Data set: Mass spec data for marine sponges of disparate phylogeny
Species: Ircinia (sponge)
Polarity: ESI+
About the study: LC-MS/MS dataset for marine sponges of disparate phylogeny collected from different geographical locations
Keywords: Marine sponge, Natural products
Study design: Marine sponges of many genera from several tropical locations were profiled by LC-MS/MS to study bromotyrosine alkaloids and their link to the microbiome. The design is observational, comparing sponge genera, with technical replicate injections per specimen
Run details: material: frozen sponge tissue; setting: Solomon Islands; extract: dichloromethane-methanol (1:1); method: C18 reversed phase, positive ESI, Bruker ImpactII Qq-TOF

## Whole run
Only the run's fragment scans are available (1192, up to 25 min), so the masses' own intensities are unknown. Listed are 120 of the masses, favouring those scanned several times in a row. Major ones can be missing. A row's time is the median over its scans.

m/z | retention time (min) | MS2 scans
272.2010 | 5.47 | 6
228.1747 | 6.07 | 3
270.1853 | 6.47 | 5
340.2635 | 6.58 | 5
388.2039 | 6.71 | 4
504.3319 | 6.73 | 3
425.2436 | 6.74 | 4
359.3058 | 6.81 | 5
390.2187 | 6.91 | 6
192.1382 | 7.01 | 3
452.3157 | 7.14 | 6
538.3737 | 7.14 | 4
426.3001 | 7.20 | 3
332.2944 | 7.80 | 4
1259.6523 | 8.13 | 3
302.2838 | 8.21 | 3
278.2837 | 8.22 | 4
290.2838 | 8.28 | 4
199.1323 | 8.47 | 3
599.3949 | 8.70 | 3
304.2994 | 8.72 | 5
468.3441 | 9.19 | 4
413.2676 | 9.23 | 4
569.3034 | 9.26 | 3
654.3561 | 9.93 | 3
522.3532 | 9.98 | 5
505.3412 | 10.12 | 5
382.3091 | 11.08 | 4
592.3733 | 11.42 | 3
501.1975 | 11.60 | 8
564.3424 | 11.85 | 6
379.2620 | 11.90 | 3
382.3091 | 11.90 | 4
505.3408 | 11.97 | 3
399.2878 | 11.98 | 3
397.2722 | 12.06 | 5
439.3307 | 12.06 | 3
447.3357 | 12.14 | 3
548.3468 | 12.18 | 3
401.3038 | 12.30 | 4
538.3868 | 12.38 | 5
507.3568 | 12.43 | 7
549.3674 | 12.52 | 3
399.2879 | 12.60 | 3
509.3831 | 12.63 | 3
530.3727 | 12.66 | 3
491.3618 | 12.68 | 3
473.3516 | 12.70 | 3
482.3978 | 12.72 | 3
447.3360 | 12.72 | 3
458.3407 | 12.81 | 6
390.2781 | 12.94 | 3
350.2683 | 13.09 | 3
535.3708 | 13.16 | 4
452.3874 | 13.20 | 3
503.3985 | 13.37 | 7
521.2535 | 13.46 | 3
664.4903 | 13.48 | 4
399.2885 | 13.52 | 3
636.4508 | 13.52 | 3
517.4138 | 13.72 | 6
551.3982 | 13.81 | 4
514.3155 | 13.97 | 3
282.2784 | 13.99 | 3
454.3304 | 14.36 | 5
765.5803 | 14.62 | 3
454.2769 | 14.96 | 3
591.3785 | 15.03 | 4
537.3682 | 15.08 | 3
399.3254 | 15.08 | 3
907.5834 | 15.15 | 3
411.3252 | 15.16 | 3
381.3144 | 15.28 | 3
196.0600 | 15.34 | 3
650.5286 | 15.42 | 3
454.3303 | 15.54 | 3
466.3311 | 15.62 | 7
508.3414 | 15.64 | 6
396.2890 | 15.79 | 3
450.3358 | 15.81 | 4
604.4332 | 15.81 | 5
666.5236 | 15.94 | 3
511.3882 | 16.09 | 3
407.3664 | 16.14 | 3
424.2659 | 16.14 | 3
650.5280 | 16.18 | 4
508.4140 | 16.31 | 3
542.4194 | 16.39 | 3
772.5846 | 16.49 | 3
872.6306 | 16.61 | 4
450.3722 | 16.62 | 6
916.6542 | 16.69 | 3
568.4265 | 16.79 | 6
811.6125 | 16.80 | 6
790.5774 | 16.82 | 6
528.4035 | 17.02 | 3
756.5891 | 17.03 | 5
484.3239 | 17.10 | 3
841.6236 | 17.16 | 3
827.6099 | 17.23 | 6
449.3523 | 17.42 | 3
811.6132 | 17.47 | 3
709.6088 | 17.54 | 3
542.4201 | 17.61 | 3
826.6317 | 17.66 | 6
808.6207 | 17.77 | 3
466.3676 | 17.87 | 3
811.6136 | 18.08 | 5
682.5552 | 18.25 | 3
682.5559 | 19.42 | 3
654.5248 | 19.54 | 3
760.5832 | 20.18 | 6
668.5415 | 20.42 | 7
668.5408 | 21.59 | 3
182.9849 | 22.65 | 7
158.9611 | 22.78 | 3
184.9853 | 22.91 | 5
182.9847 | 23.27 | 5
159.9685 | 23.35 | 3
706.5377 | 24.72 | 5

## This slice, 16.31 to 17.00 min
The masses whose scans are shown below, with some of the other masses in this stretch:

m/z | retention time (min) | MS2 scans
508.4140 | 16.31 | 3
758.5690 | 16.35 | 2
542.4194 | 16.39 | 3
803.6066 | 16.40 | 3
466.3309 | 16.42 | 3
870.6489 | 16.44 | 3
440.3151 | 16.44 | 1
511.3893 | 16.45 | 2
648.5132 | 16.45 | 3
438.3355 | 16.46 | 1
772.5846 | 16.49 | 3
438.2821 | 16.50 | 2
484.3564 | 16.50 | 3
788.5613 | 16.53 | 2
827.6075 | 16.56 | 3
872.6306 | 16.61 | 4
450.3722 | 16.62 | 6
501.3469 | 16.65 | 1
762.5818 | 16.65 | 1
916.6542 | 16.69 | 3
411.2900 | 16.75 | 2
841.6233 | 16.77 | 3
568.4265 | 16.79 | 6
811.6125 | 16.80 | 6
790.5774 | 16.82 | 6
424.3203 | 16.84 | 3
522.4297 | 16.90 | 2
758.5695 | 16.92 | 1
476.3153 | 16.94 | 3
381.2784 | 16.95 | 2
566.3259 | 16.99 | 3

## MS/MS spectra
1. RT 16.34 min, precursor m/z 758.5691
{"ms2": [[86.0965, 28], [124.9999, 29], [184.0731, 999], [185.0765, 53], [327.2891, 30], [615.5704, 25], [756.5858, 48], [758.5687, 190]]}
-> Level 3: PC 34:2 | C42H80NO8P | [M+H]+.
Peak formulas, by exact mass: 184.0731 = C5H15NO4P+; 758.5687 = C42H81NO8P+ precursor

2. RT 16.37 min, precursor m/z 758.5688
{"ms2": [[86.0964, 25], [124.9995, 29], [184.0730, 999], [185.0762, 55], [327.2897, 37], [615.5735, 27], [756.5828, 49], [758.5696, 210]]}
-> PC 34:2, C42H80NO8P, [M+H]+; phosphatidylcholine by its class-specific fragments.
Peak formulas, by exact mass: 184.0730 = C5H15NO4P+; 758.5696 = C42H81NO8P+ precursor

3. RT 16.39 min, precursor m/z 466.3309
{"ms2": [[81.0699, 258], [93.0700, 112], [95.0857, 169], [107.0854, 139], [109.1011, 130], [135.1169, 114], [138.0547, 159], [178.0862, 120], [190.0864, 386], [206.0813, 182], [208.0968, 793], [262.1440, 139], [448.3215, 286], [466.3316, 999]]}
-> Ion formula probably C30H44NO3+. Estimated probability 0.81.
Peak formulas, by exact mass: 81.0699 = C6H9+; 93.0700 = C7H9+; 95.0857 = C7H11+; 107.0854 = C8H11+; 109.1011 = C8H13+; 135.1169 = C10H15+; 138.0547 = C7H8NO2+; 178.0862 = C10H12NO2+; 190.0864 = C11H12NO2+; 206.0813 = C11H12NO3+; 208.0968 = C11H14NO3+; 262.1440 = C15H20NO3+; 448.3215 = C30H42NO2+ (H2O lost); 466.3316 = C30H44NO3+ precursor

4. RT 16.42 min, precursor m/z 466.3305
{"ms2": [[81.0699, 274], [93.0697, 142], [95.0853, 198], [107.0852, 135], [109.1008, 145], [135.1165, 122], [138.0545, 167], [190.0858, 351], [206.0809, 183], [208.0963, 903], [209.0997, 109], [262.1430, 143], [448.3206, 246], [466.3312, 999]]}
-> Ion formula probably C30H44NO3+. Estimated probability 0.81.
Peak formulas, by exact mass: 81.0699 = C6H9+; 93.0697 = C7H9+; 95.0853 = C7H11+; 107.0852 = C8H11+; 109.1008 = C8H13+; 135.1165 = C10H15+; 138.0545 = C7H8NO2+; 190.0858 = C11H12NO2+; 206.0809 = C11H12NO3+; 208.0963 = C11H14NO3+; 262.1430 = C15H20NO3+; 448.3206 = C30H42NO2+ (H2O lost); 466.3312 = C30H44NO3+ precursor

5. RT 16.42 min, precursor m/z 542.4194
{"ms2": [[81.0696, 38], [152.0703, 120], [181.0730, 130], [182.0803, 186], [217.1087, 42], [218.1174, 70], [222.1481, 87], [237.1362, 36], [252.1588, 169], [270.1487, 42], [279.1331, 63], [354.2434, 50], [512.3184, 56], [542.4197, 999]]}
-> Ion formula probably C34H56NO4+. Estimated probability 0.51.
Peak formulas, by exact mass: 81.0696 = C6H9+; 152.0703 = C8H10NO2+; 181.0730 = C9H11NO3+•; 182.0803 = C9H12NO3+; 217.1087 = C13H15NO2+•; 218.1174 = C13H16NO2+; 222.1481 = C13H20NO2+; 237.1362 = C13H19NO3+•; 252.1588 = C14H22NO3+; 270.1487 = C17H20NO2+; 354.2434 = C23H32NO2+; 542.4197 = C34H56NO4+ precursor

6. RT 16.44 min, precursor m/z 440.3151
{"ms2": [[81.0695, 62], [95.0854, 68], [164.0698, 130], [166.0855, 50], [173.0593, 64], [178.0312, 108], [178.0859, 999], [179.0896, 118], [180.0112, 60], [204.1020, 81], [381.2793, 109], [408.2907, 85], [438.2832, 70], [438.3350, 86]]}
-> Ion formula probably C28H42NO3+. Estimated probability 0.89.
Structure candidates for C28H41NO3 [M+H]+, most likely first: CCCCCC=CCC=CCCCCCCCC(=O)N1Cc2ccccc2CC1C(=O)O: 16%; CCCCCC=CCC=CCCCCCCCC(=O)N1CCc2ccccc2C1C(=O)O: 4%; CCCCCC=CCC=CCCCCCCCC(=O)N1c2ccccc2CCC1C(=O)O: 3%; other: 77%
Peak formulas, by exact mass: 81.0695 = C6H9+; 95.0854 = C7H11+; 164.0698 = C9H10NO2+; 166.0855 = C9H12NO2+; 173.0593 = C11H9O2+; 178.0859 = C10H12NO2+; 204.1020 = C12H14NO2+; 381.2793 = C26H37O2+ (C2H5NO lost)

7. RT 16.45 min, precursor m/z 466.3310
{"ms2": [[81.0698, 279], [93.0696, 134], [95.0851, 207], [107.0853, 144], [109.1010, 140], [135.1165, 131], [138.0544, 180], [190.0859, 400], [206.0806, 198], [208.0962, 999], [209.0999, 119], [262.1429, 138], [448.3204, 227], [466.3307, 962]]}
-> Ion formula probably C30H44NO3+. Estimated probability 0.81.
Peak formulas, by exact mass: 81.0698 = C6H9+; 93.0696 = C7H9+; 95.0851 = C7H11+; 107.0853 = C8H11+; 109.1010 = C8H13+; 135.1165 = C10H15+; 138.0544 = C7H8NO2+; 190.0859 = C11H12NO2+; 206.0806 = C11H12NO3+; 208.0962 = C11H14NO3+; 262.1429 = C15H20NO3+; 448.3204 = C30H42NO2+ (H2O lost); 466.3307 = C30H44NO3+ precursor

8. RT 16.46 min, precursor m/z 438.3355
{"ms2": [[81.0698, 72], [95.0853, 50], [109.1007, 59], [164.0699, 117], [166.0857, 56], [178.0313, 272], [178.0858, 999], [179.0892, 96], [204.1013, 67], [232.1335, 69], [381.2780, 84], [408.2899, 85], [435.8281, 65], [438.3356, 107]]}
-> Ion formula probably C29H44NO2+. This ion alone may not settle the call. Estimated probability 0.81.
Peak formulas, by exact mass: 81.0698 = C6H9+; 95.0853 = C7H11+; 109.1007 = C8H13+; 164.0699 = C9H10NO2+; 166.0857 = C9H12NO2+; 178.0858 = C10H12NO2+; 204.1013 = C12H14NO2+; 232.1335 = C14H18NO2+; 381.2780 = C26H37O2+ (C3H7N lost); 408.2899 = C27H38NO2+ (C2H6 lost)

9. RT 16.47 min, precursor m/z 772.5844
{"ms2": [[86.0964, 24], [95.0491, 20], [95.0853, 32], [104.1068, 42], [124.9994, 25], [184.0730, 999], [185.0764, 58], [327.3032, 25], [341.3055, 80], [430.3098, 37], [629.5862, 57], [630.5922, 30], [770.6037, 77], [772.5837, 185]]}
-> The ion is C43H83NO8P+. Estimated probability 1.00.
Peak formulas, by exact mass: 104.1068 = C5H14NO+; 184.0730 = C5H15NO4P+; 341.3055 = C21H41O3+; 629.5862 = C42H77O3+; 772.5837 = C43H83NO8P+ precursor

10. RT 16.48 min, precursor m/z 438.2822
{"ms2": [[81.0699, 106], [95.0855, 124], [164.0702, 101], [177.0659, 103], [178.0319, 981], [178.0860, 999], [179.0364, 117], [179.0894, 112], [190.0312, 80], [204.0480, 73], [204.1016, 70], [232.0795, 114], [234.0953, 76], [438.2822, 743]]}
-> Low-mass fragments fit 95.0855 C7H11+, 81.0699 C6H9+.

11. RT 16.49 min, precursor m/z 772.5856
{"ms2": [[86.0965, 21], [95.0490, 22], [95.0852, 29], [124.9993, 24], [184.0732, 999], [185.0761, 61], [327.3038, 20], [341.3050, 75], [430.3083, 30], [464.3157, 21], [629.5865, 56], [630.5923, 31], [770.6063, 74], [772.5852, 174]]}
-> The ion is C43H83NO8P+. Estimated probability 1.00.
Peak formulas, by exact mass: 184.0732 = C5H15NO4P+; 341.3050 = C21H41O3+; 629.5865 = C42H77O3+; 772.5852 = C43H83NO8P+ precursor

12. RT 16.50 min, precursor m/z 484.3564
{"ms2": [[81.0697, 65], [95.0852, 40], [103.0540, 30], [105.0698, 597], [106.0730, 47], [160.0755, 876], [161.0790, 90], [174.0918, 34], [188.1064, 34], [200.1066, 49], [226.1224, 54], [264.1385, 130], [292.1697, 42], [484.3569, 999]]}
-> Candidate ion formulas, none certain: C34H46NO+ 0.67. Top candidate: [M+H]+ of C34H45NO. If C34H46NO+: fragments: 292.1697 C20H22NO+, 264.1385 C18H18NO+, 226.1224 C15H16NO+, 200.1066 C13H14NO+, 160.0755 C10H10NO+, 105.0698 C8H9+, 95.0852 C7H11+, 81.0697 C6H9+.

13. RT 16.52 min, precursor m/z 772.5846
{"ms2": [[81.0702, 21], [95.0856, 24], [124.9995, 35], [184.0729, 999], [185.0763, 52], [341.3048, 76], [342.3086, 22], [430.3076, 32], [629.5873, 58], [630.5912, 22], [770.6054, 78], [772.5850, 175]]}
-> The ion is C43H83NO8P+. Estimated probability 1.00. Likely class: Glycerophospholipids.
Peak formulas, by exact mass: 184.0729 = C5H15NO4P+; 341.3048 = C21H41O3+; 629.5873 = C42H77O3+; 772.5850 = C43H83NO8P+ precursor

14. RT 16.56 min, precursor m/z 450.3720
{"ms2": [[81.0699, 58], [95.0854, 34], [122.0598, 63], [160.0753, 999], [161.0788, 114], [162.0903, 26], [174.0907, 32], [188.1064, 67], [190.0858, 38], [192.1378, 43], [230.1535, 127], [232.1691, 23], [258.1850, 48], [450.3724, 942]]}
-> Ion formula probably C31H48NO+. Estimated probability 0.51.
Peak formulas, by exact mass: 81.0699 = C6H9+; 122.0598 = C7H8NO+; 160.0753 = C10H10NO+; 188.1064 = C12H14NO+; 192.1378 = C12H18NO+; 230.1535 = C15H20NO+; 258.1850 = C17H24NO+; 450.3724 = C31H48NO+ precursor

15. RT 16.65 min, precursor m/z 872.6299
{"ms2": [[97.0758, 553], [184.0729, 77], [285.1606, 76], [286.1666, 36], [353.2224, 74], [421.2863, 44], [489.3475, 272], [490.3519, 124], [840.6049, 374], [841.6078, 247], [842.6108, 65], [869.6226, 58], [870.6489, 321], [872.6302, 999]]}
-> Mass differences fit CH4O to 840.6049. Low-mass fragments fit 97.0758 C5H9N2+.

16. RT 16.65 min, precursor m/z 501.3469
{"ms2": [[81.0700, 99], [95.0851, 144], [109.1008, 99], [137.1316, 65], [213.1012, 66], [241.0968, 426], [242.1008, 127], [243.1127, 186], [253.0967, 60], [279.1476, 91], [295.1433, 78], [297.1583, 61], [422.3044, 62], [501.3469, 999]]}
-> Candidate ion formulas, none certain: C33H45N2O2+ 0.73. Top candidate: [M+H]+ of C33H44N2O2. If C33H45N2O2+: fragment formulas: 422.3044 C28H40NO2+, 297.1583 C18H21N2O2+, 295.1433 C18H19N2O2+, 279.1476 C18H19N2O+, 253.0967 C15H13N2O2+, 243.1127 C14H15N2O2+, 241.0968 C14H13N2O2+, 213.1012 C13H13N2O+, 137.1316 C10H17+, 109.1008 C8H13+, 95.0851 C7H11+, 81.0700 C6H9+.

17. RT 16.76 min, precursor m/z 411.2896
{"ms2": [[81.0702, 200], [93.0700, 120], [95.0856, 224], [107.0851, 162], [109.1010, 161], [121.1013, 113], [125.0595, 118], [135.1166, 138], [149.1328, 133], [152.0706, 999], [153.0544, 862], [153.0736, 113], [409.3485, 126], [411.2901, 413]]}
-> Low-mass fragments fit 153.0544 C8H9O3+, 152.0706 C8H10NO2+, 149.1328 C11H17+, 135.1166 C10H15+, 125.0595 C7H9O2+, 121.1013 C9H13+, 109.1010 C8H13+, 107.0851 C8H11+, 95.0856 C7H11+, 93.0700 C7H9+, 81.0702 C6H9+.

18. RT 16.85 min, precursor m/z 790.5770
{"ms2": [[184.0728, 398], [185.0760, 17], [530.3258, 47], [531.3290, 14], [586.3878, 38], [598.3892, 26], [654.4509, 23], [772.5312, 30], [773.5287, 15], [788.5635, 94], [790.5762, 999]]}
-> Lipid: PC O-38:7 (C46H80NO7P, [M+H]+).
Peak formulas, by exact mass: 184.0728 = C5H15NO4P+; 586.3878 = C31H57NO7P+; 790.5762 = C46H81NO7P+ precursor

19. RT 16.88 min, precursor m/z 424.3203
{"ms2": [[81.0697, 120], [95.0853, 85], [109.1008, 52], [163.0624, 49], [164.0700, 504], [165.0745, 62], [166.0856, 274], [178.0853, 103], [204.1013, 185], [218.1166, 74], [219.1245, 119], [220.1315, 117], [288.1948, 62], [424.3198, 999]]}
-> Likely formula C28H41NO2 ([M+H]+, ion C28H42NO2+). Estimated probability 0.76.
Peak formulas, by exact mass: 81.0697 = C6H9+; 95.0853 = C7H11+; 109.1008 = C8H13+; 164.0700 = C9H10NO2+; 166.0856 = C9H12NO2+; 178.0853 = C10H12NO2+; 204.1013 = C12H14NO2+; 218.1166 = C13H16NO2+; 219.1245 = C13H17NO2+•; 288.1948 = C18H26NO2+; 424.3198 = C28H42NO2+ precursor

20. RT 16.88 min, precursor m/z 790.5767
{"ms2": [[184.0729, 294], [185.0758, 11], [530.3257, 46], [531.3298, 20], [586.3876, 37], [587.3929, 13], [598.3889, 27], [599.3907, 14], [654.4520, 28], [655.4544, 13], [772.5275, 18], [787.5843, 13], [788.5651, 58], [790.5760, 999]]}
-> [M+H]+ of PC O-38:7, C46H80NO7P (rule-based lipid annotation). Sum composition; the individual chains are not resolved.
Peak formulas, by exact mass: 184.0729 = C5H15NO4P+; 586.3876 = C31H57NO7P+; 790.5760 = C46H81NO7P+ precursor

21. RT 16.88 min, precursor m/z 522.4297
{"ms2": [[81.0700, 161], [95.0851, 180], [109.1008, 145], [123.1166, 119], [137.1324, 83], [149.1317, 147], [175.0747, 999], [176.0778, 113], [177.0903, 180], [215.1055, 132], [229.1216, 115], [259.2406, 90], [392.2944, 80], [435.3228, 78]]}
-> Ion formula probably C35H56NO2+. Estimated probability 0.83.
Peak formulas, by exact mass: 81.0700 = C6H9+; 95.0851 = C7H11+; 109.1008 = C8H13+; 123.1166 = C9H15+; 137.1324 = C10H17+; 149.1317 = C11H17+; 175.0747 = C11H11O2+; 177.0903 = C11H13O2+; 215.1055 = C14H15O2+; 229.1216 = C15H17O2+; 259.2406 = C19H31+; 392.2944 = C27H38NO+; 435.3228 = C30H43O2+ (C5H13N lost)

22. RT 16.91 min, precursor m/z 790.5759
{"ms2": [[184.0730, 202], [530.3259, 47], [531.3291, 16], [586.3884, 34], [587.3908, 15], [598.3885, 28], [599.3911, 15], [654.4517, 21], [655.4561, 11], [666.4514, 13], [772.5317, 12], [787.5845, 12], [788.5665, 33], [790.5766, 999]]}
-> [M+H]+ of PC O-38:7, C46H80NO7P (rule-based lipid annotation). Only the total of carbons and double bonds is known.
Peak formulas, by exact mass: 184.0730 = C5H15NO4P+; 790.5766 = C46H81NO7P+ precursor

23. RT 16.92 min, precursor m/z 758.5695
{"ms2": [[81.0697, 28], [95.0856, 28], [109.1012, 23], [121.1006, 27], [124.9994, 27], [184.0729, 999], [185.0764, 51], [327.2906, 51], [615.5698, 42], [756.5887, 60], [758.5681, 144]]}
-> [M+H]+ of PC 34:2, C42H80NO8P (rule-based lipid annotation).
Peak formulas, by exact mass: 184.0729 = C5H15NO4P+; 615.5698 = C41H75O3+; 758.5681 = C42H81NO8P+ precursor

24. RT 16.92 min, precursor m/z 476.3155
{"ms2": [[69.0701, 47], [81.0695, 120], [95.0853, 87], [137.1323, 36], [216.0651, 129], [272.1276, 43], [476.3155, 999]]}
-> Formula C31H41NO3 ([M+H]+), rings plus double bonds: 12. No structure assigned.
Peak formulas, by exact mass: 69.0701 = C5H9+; 81.0695 = C6H9+; 95.0853 = C7H11+; 137.1323 = C10H17+; 216.0651 = C12H10NO3+; 272.1276 = C16H18NO3+; 476.3155 = C31H42NO3+ precursor

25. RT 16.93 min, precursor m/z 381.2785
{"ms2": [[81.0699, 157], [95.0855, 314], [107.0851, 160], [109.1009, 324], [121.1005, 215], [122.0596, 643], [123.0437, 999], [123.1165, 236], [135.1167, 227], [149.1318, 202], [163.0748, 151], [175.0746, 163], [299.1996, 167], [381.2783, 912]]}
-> The ion is C26H37O2+. Estimated probability 0.92.
Peak formulas, by exact mass: 81.0699 = C6H9+; 95.0855 = C7H11+; 107.0851 = C8H11+; 109.1009 = C8H13+; 121.1005 = C9H13+; 123.0437 = C7H7O2+; 123.1165 = C9H15+; 135.1167 = C10H15+; 149.1318 = C11H17+; 163.0748 = C10H11O2+; 175.0746 = C11H11O2+; 299.1996 = C20H27O2+ (C6H10 lost); 381.2783 = C26H37O2+ precursor

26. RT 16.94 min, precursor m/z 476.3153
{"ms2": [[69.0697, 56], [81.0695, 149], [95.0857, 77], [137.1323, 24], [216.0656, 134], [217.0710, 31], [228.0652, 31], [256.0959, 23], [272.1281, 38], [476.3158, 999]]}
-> Candidate ion formulas, none certain: C31H42NO3+ 0.90. Top candidate: [M+H]+ of C31H41NO3. If C31H42NO3+: assigned ions: 272.1281 C16H18NO3+, 256.0959 C15H14NO3+, 228.0652 C13H10NO3+, 216.0656 C12H10NO3+, 137.1323 C10H17+, 95.0857 C7H11+, 81.0695 C6H9+, 69.0697 C5H9+.

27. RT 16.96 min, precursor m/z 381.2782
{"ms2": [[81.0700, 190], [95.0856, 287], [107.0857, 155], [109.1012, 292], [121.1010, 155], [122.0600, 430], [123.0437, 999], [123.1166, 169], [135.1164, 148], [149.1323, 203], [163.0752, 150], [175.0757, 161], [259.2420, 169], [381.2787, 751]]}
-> The ion is C26H37O2+. Estimated probability 0.92.
Peak formulas, by exact mass: 81.0700 = C6H9+; 95.0856 = C7H11+; 107.0857 = C8H11+; 109.1012 = C8H13+; 121.1010 = C9H13+; 123.0437 = C7H7O2+; 123.1166 = C9H15+; 135.1164 = C10H15+; 149.1323 = C11H17+; 163.0752 = C10H11O2+; 175.0757 = C11H11O2+; 259.2420 = C19H31+; 381.2787 = C26H37O2+ precursor

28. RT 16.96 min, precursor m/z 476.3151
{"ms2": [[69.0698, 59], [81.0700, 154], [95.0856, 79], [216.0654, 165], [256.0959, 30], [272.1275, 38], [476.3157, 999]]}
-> Formula C31H41NO3 ([M+H]+), rings plus double bonds: 12. No structure assigned.
Peak formulas, by exact mass: 69.0698 = C5H9+; 81.0700 = C6H9+; 95.0856 = C7H11+; 216.0654 = C12H10NO3+; 256.0959 = C15H14NO3+; 272.1275 = C16H18NO3+; 476.3157 = C31H42NO3+ precursor

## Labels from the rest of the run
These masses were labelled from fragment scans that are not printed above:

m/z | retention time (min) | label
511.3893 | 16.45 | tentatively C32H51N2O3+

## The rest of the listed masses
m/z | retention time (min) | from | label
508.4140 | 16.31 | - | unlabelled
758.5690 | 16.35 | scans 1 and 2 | PC 34:2, C42H80NO8P [M+H]+
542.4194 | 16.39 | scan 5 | tentatively C34H56NO4+
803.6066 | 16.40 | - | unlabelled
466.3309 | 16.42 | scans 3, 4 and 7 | tentatively C30H44NO3+
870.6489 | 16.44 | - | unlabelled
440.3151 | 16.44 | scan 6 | tentatively C28H42NO3+
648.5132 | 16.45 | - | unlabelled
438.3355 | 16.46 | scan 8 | tentatively C29H44NO2+
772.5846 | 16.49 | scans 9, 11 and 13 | C43H83NO8P+
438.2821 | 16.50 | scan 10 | unlabelled
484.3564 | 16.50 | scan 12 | unlabelled
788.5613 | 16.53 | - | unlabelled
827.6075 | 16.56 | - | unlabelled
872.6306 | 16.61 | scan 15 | unlabelled
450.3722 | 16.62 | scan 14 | tentatively C31H48NO+
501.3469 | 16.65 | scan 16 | unlabelled
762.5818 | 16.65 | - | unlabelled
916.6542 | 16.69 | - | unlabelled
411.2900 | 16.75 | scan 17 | unlabelled
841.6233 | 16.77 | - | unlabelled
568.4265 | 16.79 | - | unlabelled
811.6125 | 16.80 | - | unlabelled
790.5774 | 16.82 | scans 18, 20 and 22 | PC O-38:7, C46H80NO7P [M+H]+
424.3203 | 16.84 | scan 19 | probably C28H41NO2 [M+H]+
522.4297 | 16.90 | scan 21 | tentatively C35H56NO2+
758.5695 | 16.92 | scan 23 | PC 34:2, C42H80NO8P [M+H]+
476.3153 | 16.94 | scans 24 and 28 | probably C31H41NO3 [M+H]+
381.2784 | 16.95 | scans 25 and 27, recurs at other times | C26H37O2+ (perhaps background, or a peak's tail)
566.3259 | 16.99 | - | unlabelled